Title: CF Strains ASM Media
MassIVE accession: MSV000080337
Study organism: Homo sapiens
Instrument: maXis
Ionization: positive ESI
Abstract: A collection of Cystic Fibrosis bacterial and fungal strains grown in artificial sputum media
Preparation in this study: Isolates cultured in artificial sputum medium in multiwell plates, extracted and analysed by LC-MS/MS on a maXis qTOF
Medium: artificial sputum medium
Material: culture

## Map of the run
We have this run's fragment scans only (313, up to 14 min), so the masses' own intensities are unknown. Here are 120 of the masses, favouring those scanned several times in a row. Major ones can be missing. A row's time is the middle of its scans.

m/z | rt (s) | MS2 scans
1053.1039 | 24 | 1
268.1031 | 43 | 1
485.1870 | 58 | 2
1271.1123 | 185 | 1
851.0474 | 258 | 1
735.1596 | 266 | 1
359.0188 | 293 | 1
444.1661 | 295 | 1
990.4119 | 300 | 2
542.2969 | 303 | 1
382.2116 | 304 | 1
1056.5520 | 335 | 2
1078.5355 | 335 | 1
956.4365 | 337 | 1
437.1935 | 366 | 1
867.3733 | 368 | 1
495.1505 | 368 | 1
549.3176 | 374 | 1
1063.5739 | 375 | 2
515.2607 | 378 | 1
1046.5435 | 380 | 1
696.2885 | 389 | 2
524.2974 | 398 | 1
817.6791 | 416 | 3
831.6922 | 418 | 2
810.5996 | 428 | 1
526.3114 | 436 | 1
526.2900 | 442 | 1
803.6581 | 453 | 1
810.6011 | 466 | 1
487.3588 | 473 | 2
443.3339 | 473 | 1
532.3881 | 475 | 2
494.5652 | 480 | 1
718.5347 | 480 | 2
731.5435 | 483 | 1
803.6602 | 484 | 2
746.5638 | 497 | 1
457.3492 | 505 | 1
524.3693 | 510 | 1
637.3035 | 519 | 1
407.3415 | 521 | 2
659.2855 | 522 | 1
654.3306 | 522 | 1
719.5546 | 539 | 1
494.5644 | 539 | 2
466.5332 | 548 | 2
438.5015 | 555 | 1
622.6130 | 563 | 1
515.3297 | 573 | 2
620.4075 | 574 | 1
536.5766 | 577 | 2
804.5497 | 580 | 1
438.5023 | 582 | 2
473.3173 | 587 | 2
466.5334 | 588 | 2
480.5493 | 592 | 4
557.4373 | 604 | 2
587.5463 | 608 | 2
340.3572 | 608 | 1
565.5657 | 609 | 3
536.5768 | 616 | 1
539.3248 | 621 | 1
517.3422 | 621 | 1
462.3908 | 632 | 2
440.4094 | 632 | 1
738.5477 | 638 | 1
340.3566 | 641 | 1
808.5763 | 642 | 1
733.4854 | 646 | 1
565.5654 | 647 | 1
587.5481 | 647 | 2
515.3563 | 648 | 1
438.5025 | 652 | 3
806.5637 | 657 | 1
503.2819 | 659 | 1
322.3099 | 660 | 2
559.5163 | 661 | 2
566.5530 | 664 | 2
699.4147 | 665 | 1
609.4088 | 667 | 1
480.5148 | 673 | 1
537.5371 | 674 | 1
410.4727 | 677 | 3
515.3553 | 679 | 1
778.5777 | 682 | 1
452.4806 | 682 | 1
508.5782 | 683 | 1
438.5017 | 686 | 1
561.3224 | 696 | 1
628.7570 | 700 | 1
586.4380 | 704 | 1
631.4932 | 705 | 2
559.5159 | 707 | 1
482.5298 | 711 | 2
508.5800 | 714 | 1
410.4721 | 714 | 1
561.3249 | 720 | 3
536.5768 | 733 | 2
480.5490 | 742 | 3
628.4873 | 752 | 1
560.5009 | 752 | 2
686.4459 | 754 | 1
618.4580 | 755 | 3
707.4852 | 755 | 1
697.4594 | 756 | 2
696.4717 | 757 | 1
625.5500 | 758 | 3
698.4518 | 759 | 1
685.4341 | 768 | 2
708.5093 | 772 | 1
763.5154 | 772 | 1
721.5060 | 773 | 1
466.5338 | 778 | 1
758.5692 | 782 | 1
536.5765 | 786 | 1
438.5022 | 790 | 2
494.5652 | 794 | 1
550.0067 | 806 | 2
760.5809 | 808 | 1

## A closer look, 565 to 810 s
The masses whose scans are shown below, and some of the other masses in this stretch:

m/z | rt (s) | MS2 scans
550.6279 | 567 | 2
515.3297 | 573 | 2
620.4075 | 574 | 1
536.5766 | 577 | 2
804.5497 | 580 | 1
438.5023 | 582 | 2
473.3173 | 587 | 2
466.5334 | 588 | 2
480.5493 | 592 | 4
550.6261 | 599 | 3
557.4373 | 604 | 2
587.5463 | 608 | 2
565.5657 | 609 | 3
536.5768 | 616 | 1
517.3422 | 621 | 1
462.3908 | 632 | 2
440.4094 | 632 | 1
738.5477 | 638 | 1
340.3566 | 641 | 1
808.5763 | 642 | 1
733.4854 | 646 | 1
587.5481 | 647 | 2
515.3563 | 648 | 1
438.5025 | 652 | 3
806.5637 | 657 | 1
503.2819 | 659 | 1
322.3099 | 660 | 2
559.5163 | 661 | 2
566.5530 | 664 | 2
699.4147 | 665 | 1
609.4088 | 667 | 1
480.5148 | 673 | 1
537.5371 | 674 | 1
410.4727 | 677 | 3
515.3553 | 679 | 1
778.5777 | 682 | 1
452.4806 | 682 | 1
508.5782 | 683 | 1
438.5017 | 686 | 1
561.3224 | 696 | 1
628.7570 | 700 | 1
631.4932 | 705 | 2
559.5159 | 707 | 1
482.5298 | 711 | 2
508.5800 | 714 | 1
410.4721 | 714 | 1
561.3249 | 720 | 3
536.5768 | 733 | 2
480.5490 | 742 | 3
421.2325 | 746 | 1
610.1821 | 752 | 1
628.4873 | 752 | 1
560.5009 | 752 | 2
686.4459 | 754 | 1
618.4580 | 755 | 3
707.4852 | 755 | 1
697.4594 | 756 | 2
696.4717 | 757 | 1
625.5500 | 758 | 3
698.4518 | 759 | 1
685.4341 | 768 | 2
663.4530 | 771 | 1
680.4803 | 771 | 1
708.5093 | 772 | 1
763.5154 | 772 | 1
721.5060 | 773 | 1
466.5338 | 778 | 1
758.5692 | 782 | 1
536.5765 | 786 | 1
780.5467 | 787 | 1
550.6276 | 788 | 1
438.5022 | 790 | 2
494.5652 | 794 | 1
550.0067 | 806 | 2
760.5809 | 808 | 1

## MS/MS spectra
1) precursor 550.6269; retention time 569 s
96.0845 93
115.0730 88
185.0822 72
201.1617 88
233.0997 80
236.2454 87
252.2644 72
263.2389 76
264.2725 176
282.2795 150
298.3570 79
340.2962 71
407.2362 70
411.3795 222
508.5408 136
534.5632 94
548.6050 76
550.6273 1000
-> Best ion formula, uncertain: C38H80N+. This scan alone may not settle the call.

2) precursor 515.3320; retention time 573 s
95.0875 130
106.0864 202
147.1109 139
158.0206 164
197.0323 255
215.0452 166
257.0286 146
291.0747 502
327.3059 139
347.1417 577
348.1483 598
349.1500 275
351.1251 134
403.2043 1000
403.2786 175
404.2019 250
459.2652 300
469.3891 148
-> Best ion formula, uncertain: C31H48O4P+. This scan alone may not settle the call. Much of the strong signal is not assigned to this ion.

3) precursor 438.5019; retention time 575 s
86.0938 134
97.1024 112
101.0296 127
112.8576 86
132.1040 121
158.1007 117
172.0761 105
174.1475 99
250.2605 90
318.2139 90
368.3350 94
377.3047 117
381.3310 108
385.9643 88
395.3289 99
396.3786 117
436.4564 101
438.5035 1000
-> Best ion formula, uncertain: C30H64N+. This scan alone may not settle the call.

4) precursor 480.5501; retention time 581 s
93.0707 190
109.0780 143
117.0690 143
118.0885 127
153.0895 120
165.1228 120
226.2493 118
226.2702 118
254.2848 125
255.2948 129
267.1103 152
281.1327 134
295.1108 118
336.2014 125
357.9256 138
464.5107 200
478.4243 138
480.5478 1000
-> Best ion formula, uncertain: C33H70N+. This scan alone may not settle the call. Much of the strong signal is not assigned to this ion.

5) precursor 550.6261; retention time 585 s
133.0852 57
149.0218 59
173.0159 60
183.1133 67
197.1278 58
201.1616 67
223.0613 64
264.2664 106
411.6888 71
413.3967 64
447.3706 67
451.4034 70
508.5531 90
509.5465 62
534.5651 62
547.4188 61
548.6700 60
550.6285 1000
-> Best ion formula, uncertain: C38H80N+. This scan alone may not settle the call.

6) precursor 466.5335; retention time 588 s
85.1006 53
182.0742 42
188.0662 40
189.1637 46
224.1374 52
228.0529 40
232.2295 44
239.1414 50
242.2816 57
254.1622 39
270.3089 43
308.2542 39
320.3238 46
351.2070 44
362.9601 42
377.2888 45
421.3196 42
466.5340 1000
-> Best ion formula, uncertain: C32H68N+. This scan alone may not settle the call.

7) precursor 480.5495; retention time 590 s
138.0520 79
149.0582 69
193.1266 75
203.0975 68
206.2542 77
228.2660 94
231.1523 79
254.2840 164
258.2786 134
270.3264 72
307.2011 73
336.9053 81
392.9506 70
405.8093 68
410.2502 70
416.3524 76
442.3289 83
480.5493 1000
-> Best ion formula, uncertain: C33H70N+. This scan alone may not settle the call.

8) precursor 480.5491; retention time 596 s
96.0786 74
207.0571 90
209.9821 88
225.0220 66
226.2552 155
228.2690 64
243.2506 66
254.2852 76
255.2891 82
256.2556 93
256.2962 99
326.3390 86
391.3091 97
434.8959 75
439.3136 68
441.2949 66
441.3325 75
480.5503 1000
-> Best ion formula, uncertain: C33H70N+.

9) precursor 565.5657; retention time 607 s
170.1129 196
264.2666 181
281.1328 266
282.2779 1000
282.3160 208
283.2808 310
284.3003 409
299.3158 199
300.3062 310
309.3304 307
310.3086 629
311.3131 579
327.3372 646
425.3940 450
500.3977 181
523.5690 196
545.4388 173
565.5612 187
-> Ion formula C36H73N2O2+; adduct and structure open. This scan alone may not settle the call.

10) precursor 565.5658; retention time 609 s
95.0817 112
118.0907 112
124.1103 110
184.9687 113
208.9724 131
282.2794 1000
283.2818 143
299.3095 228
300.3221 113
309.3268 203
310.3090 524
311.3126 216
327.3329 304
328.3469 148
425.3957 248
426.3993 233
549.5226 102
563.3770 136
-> Best ion formula, uncertain: C36H73N2O2+.

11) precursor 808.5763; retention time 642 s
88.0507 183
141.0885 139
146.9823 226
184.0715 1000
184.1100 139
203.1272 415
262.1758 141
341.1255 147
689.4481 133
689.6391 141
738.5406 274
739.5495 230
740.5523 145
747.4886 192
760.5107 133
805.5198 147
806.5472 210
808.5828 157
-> Best ion formula, uncertain: C44H84NNaO8P+. This ion alone may not settle the call. Estimated probability 0.79.
Assigned peaks: 141.0885 C6H14NaO2+; 146.9823 C2H5NaO4P+; 203.1272 C10H19O4+; 262.1758 C14H25NNaO2+; 740.5523 C40H80NNaO7P+ loss of C4H4O; 808.5828 C44H84NNaO8P+ precursor

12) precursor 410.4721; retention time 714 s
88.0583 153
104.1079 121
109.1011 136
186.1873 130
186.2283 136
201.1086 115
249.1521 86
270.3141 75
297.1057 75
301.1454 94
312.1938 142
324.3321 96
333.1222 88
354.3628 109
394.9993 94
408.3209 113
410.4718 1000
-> Best ion formula, uncertain: C28H60N+. This scan alone may not settle the call.

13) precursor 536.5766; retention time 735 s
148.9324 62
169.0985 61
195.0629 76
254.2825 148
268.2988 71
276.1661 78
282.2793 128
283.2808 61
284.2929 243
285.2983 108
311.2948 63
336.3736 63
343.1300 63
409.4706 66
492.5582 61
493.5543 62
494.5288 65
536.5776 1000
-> Best ion formula, uncertain: C36H74NO+.

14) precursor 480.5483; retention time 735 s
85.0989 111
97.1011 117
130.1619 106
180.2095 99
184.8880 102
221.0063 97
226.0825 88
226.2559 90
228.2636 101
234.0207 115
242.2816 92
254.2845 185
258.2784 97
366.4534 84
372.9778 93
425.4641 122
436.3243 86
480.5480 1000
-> Best ion formula, uncertain: C33H70N+. This scan alone may not settle the call.

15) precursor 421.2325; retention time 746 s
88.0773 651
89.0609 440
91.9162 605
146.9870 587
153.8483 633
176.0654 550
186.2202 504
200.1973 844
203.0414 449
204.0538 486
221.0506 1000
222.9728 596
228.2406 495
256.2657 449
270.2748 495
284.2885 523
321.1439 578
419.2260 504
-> Best ion formula, uncertain: C18H39NaO7P+. This scan alone may not settle the call. Much of the strong signal is not assigned to this ion.

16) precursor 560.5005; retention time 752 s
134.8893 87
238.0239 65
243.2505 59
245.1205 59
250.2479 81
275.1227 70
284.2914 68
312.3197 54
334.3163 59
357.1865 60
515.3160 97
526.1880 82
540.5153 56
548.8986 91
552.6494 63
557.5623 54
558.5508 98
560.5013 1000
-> Ion formula C34H67NNaO3+; adduct and structure open. This ion alone may not settle the call.

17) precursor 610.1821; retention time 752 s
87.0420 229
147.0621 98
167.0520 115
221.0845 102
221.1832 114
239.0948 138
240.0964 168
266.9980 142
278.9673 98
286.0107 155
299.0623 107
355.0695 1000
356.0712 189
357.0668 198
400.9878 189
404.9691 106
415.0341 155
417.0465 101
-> Reads as siloxane background ion. This scan alone may not settle the call. Estimated probability 0.93.

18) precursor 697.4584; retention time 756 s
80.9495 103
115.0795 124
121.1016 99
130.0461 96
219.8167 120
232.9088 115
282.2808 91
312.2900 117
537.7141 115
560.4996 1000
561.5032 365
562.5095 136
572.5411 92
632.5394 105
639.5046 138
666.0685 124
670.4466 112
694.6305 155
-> Precursor loses HCN to 670.4466. Fragments with one fitting formula: 121.1016 C9H13+. Formula: undetermined. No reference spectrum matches.

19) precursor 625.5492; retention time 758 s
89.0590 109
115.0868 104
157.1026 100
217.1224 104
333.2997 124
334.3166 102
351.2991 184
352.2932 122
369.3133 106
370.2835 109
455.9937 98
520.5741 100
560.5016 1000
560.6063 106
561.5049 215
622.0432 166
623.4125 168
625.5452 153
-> Best ion formula, uncertain: C37H73N2O5+. This scan alone may not settle the call. Estimated probability 0.73.
Ranked candidates for C37H72N2O5 [M+H]+: CCCCCCCCCCCCCCCC(=O)OC(CCCCCCCC)CCCCCCC(=O)NC(CCCN)C(=O)O, p=0.13; CCCCCCCCCCCCCCCC(=O)OC(CCCCCCCCCCCCC)CC(=O)NC(CCCN)C(=O)O, p=0.07; other, p=0.80
Assigned peaks: 115.0868 C5H11N2O+; 157.1026 C12H13+; 217.1224 C14H17O2+; 333.2997 C19H41O4+; 351.2991 C21H39N2O2+; 369.3133 C21H41N2O3+; 560.5016 C36H66NO3+; 625.5452 C37H73N2O5+ precursor

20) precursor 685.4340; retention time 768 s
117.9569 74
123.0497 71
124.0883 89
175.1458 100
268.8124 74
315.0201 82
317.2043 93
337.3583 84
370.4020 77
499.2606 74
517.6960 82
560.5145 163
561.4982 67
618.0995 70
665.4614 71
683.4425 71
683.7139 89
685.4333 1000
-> Ion formula C42H63NaO4P+; adduct and structure open. This ion alone may not settle the call.

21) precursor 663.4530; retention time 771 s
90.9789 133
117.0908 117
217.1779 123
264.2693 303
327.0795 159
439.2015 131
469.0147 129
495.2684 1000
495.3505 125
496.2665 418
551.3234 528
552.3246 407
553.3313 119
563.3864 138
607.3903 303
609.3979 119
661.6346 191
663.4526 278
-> [M+H]+ of C42H63O4P; a weak lead is Tris(2,4-di-tert-butylphenyl)phosphate, CC(C)(C)c1ccc(OP(=O)(Oc2ccc(C(C)(C)C)cc2C(C)(C)C)Oc2ccc(C(C)(C)C)cc2C(C)(C)C)c(C(C)(C)C)c1 or something close to it.

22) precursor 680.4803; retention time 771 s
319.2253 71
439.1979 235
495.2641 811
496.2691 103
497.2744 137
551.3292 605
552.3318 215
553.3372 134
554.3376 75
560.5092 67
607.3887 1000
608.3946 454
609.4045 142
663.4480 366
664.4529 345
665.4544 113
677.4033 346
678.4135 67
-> Comes out with scan 21, and the two masses fit one molecule, C42H63O4P, as [M+H]+ there and [M+NH4]+ here. The ion is then C42H67NO4P+.
Assigned peaks: 495.2641 C30H40O4P+ loss of C12H27N; 551.3292 C34H48O4P+ loss of C8H19N; 554.3376 C33H49NO4P+ loss of C9H18; 607.3887 C38H56O4P+ loss of C4H11N; 609.4045 C38H58O4P+ loss of C4H9N; 664.4529 C41H63NO4P+ loss of CH4

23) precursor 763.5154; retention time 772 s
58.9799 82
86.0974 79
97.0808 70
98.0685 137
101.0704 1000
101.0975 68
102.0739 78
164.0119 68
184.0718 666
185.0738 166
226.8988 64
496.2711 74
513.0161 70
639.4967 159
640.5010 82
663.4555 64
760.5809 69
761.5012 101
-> Fragments with one fitting formula: 101.0975 C6H13O+, 101.0704 C4H9N2O+, 86.0974 C5H12N+. Formula: undetermined. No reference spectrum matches.

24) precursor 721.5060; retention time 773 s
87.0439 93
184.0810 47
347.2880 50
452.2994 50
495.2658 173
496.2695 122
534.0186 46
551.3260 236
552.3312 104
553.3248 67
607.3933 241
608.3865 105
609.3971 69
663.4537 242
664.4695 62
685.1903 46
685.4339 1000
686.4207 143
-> Best ion formula, uncertain: C44H70N2O4P+. This ion alone may not settle the call.

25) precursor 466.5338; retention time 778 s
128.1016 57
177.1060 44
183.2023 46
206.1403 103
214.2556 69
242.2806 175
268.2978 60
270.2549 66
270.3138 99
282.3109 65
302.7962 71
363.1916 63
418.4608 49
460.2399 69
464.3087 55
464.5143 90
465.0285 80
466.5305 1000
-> Ion formula C32H68N+; adduct and structure open. This scan alone may not settle the call.

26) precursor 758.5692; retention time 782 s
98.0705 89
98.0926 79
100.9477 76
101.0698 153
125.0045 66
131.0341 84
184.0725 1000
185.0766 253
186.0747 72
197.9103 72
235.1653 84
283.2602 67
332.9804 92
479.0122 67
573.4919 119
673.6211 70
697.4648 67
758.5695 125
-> C42H81NO8P+; most likely C42H80NO8P as [M+H]+. No structure assigned. Estimated probability 0.79. Likely class: Glycerophospholipids.
Assigned peaks: 131.0341 C5H7O4+; 184.0725 C5H15NO4P+; 758.5695 C42H81NO8P+ precursor

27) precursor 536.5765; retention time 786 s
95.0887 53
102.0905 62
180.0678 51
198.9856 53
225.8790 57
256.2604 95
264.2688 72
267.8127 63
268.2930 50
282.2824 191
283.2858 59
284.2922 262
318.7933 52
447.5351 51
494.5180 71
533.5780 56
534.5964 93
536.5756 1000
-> Best ion formula, uncertain: C36H74NO+.

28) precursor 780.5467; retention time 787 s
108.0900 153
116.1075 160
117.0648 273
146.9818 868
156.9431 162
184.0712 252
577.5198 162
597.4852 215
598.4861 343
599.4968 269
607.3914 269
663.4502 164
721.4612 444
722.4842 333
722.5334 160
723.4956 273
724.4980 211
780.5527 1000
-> Comes out with scan 26, and together they fit one molecule, C42H80NO8P, as [M+H]+ there and [M+Na]+ here. Likely the lipid PC 34:2 (C42H80NO8P, [M+Na]+). This scan alone may not settle the call. Estimated probability 0.71.
Assigned peaks: 116.1075 C6H14NO+; 146.9818 C2H5NaO4P+; 723.4956 C39H73NaO8P+ loss of C3H7N; 780.5527 C42H80NNaO8P+ precursor

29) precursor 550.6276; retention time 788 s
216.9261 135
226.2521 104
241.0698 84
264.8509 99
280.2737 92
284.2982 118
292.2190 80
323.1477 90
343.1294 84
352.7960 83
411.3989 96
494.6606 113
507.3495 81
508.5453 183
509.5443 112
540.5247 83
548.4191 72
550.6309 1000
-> Best ion formula, uncertain: C38H80N+.

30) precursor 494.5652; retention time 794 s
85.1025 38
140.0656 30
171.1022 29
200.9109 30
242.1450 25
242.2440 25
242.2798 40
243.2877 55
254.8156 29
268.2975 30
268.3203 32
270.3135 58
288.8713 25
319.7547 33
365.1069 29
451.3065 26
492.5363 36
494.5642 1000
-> Best ion formula, uncertain: C34H72N+.

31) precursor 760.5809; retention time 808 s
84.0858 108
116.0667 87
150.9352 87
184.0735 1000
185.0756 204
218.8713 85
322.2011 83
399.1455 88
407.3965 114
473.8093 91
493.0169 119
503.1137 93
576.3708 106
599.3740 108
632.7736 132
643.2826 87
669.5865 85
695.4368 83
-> Likely the lipid PC 34:1 (C42H82NO8P, [M+H]+). Estimated probability 0.74.
Assigned peaks: 184.0735 C5H15NO4P+; 322.2011 C18H28NO4+; 576.3708 C29H55NO8P+ loss of C13H28

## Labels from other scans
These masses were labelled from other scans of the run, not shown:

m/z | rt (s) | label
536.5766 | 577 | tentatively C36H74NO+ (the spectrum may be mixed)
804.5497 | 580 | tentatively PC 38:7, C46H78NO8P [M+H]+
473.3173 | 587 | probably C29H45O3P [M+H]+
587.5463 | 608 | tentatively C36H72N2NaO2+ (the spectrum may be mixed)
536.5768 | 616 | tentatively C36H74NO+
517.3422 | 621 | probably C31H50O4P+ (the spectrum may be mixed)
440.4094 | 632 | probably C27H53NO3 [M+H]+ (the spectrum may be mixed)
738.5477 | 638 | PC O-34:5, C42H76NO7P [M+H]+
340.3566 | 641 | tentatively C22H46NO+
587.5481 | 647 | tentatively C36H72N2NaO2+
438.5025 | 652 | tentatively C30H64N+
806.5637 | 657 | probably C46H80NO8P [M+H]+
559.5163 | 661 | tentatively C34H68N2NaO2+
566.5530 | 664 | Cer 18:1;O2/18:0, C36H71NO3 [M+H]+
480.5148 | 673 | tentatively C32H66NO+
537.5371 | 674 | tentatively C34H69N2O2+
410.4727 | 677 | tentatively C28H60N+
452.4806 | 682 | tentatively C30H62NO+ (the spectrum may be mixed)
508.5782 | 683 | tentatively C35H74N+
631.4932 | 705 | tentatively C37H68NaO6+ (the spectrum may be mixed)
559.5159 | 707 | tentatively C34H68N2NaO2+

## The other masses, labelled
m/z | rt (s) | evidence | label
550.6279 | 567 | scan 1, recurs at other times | tentatively C38H80N+ (perhaps background, or a peak's tail)
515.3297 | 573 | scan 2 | tentatively C31H48O4P+ (the spectrum may be mixed)
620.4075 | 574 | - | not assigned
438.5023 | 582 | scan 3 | tentatively C30H64N+
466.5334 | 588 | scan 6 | tentatively C32H68N+
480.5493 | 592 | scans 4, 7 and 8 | tentatively C33H70N+ (the spectrum may be mixed)
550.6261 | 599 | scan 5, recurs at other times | tentatively C38H80N+ (perhaps background, or a peak's tail)
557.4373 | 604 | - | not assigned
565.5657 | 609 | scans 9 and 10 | probably C36H73N2O2+
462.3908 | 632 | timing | probably [M+Na]+ of the molecule that gives 440.4094 (C27H53NO3)
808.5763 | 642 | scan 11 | tentatively C44H84NNaO8P+
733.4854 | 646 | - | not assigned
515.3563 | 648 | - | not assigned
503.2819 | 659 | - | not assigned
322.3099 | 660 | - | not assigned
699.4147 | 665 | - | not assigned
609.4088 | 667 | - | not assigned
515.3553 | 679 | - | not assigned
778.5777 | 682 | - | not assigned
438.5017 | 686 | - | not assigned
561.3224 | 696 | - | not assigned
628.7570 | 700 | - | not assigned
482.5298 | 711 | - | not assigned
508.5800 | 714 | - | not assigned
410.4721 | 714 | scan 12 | tentatively C28H60N+
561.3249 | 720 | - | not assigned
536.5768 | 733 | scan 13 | tentatively C36H74NO+
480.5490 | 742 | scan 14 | tentatively C33H70N+
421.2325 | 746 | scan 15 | tentatively C18H39NaO7P+ (the spectrum may be mixed)
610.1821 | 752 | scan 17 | probably a siloxane background ion
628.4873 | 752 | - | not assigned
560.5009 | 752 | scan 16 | probably C34H67NNaO3+
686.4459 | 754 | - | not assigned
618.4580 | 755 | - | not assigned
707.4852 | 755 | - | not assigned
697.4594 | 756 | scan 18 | not assigned
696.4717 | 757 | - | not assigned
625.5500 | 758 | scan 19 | tentatively C37H73N2O5+
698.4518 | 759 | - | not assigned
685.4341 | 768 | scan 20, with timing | probably [M+Na]+ of the molecule that gives 663.4530 (tentatively Tris(2,4-di-tert-butylphenyl)phosphate or an isomer), usually a lab contaminant
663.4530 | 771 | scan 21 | tentatively Tris(2,4-di-tert-butylphenyl)phosphate or an isomer, C42H63O4P [M+H]+, usually a lab contaminant
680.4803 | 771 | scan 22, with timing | probably [M+NH4]+ of the molecule that gives 663.4530 (tentatively Tris(2,4-di-tert-butylphenyl)phosphate or an isomer), usually a lab contaminant
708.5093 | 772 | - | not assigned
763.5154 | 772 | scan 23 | not assigned
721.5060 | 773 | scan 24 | tentatively C44H70N2O4P+
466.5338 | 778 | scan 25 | probably C32H68N+
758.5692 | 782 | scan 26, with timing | probably [M+H]+ of the molecule that gives 780.5467 (likely PC 34:2)
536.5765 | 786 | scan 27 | tentatively C36H74NO+
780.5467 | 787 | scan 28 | likely PC 34:2, C42H80NO8P [M+Na]+
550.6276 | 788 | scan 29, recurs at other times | tentatively C38H80N+ (perhaps background, or a peak's tail)
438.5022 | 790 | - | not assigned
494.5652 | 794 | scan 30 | tentatively C34H72N+
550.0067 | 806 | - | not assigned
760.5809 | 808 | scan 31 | likely PC 34:1, C42H82NO8P [M+H]+

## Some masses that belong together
- At 632 s, 2 masses probably come from one molecule, C27H53NO3: 440.4094 [M+H]+ and 462.3908 [M+Na]+.
- At 771 s, 3 masses probably come from one molecule, tentatively Tris(2,4-di-tert-butylphenyl)phosphate or an isomer (C42H63O4P), usually a lab contaminant: 663.4530 [M+H]+, 685.4341 [M+Na]+ and 680.4803 [M+NH4]+.
- At 787 s, 2 masses probably come from one molecule, likely PC 34:2 (C42H80NO8P): 780.5467 [M+Na]+ and 758.5692 [M+H]+.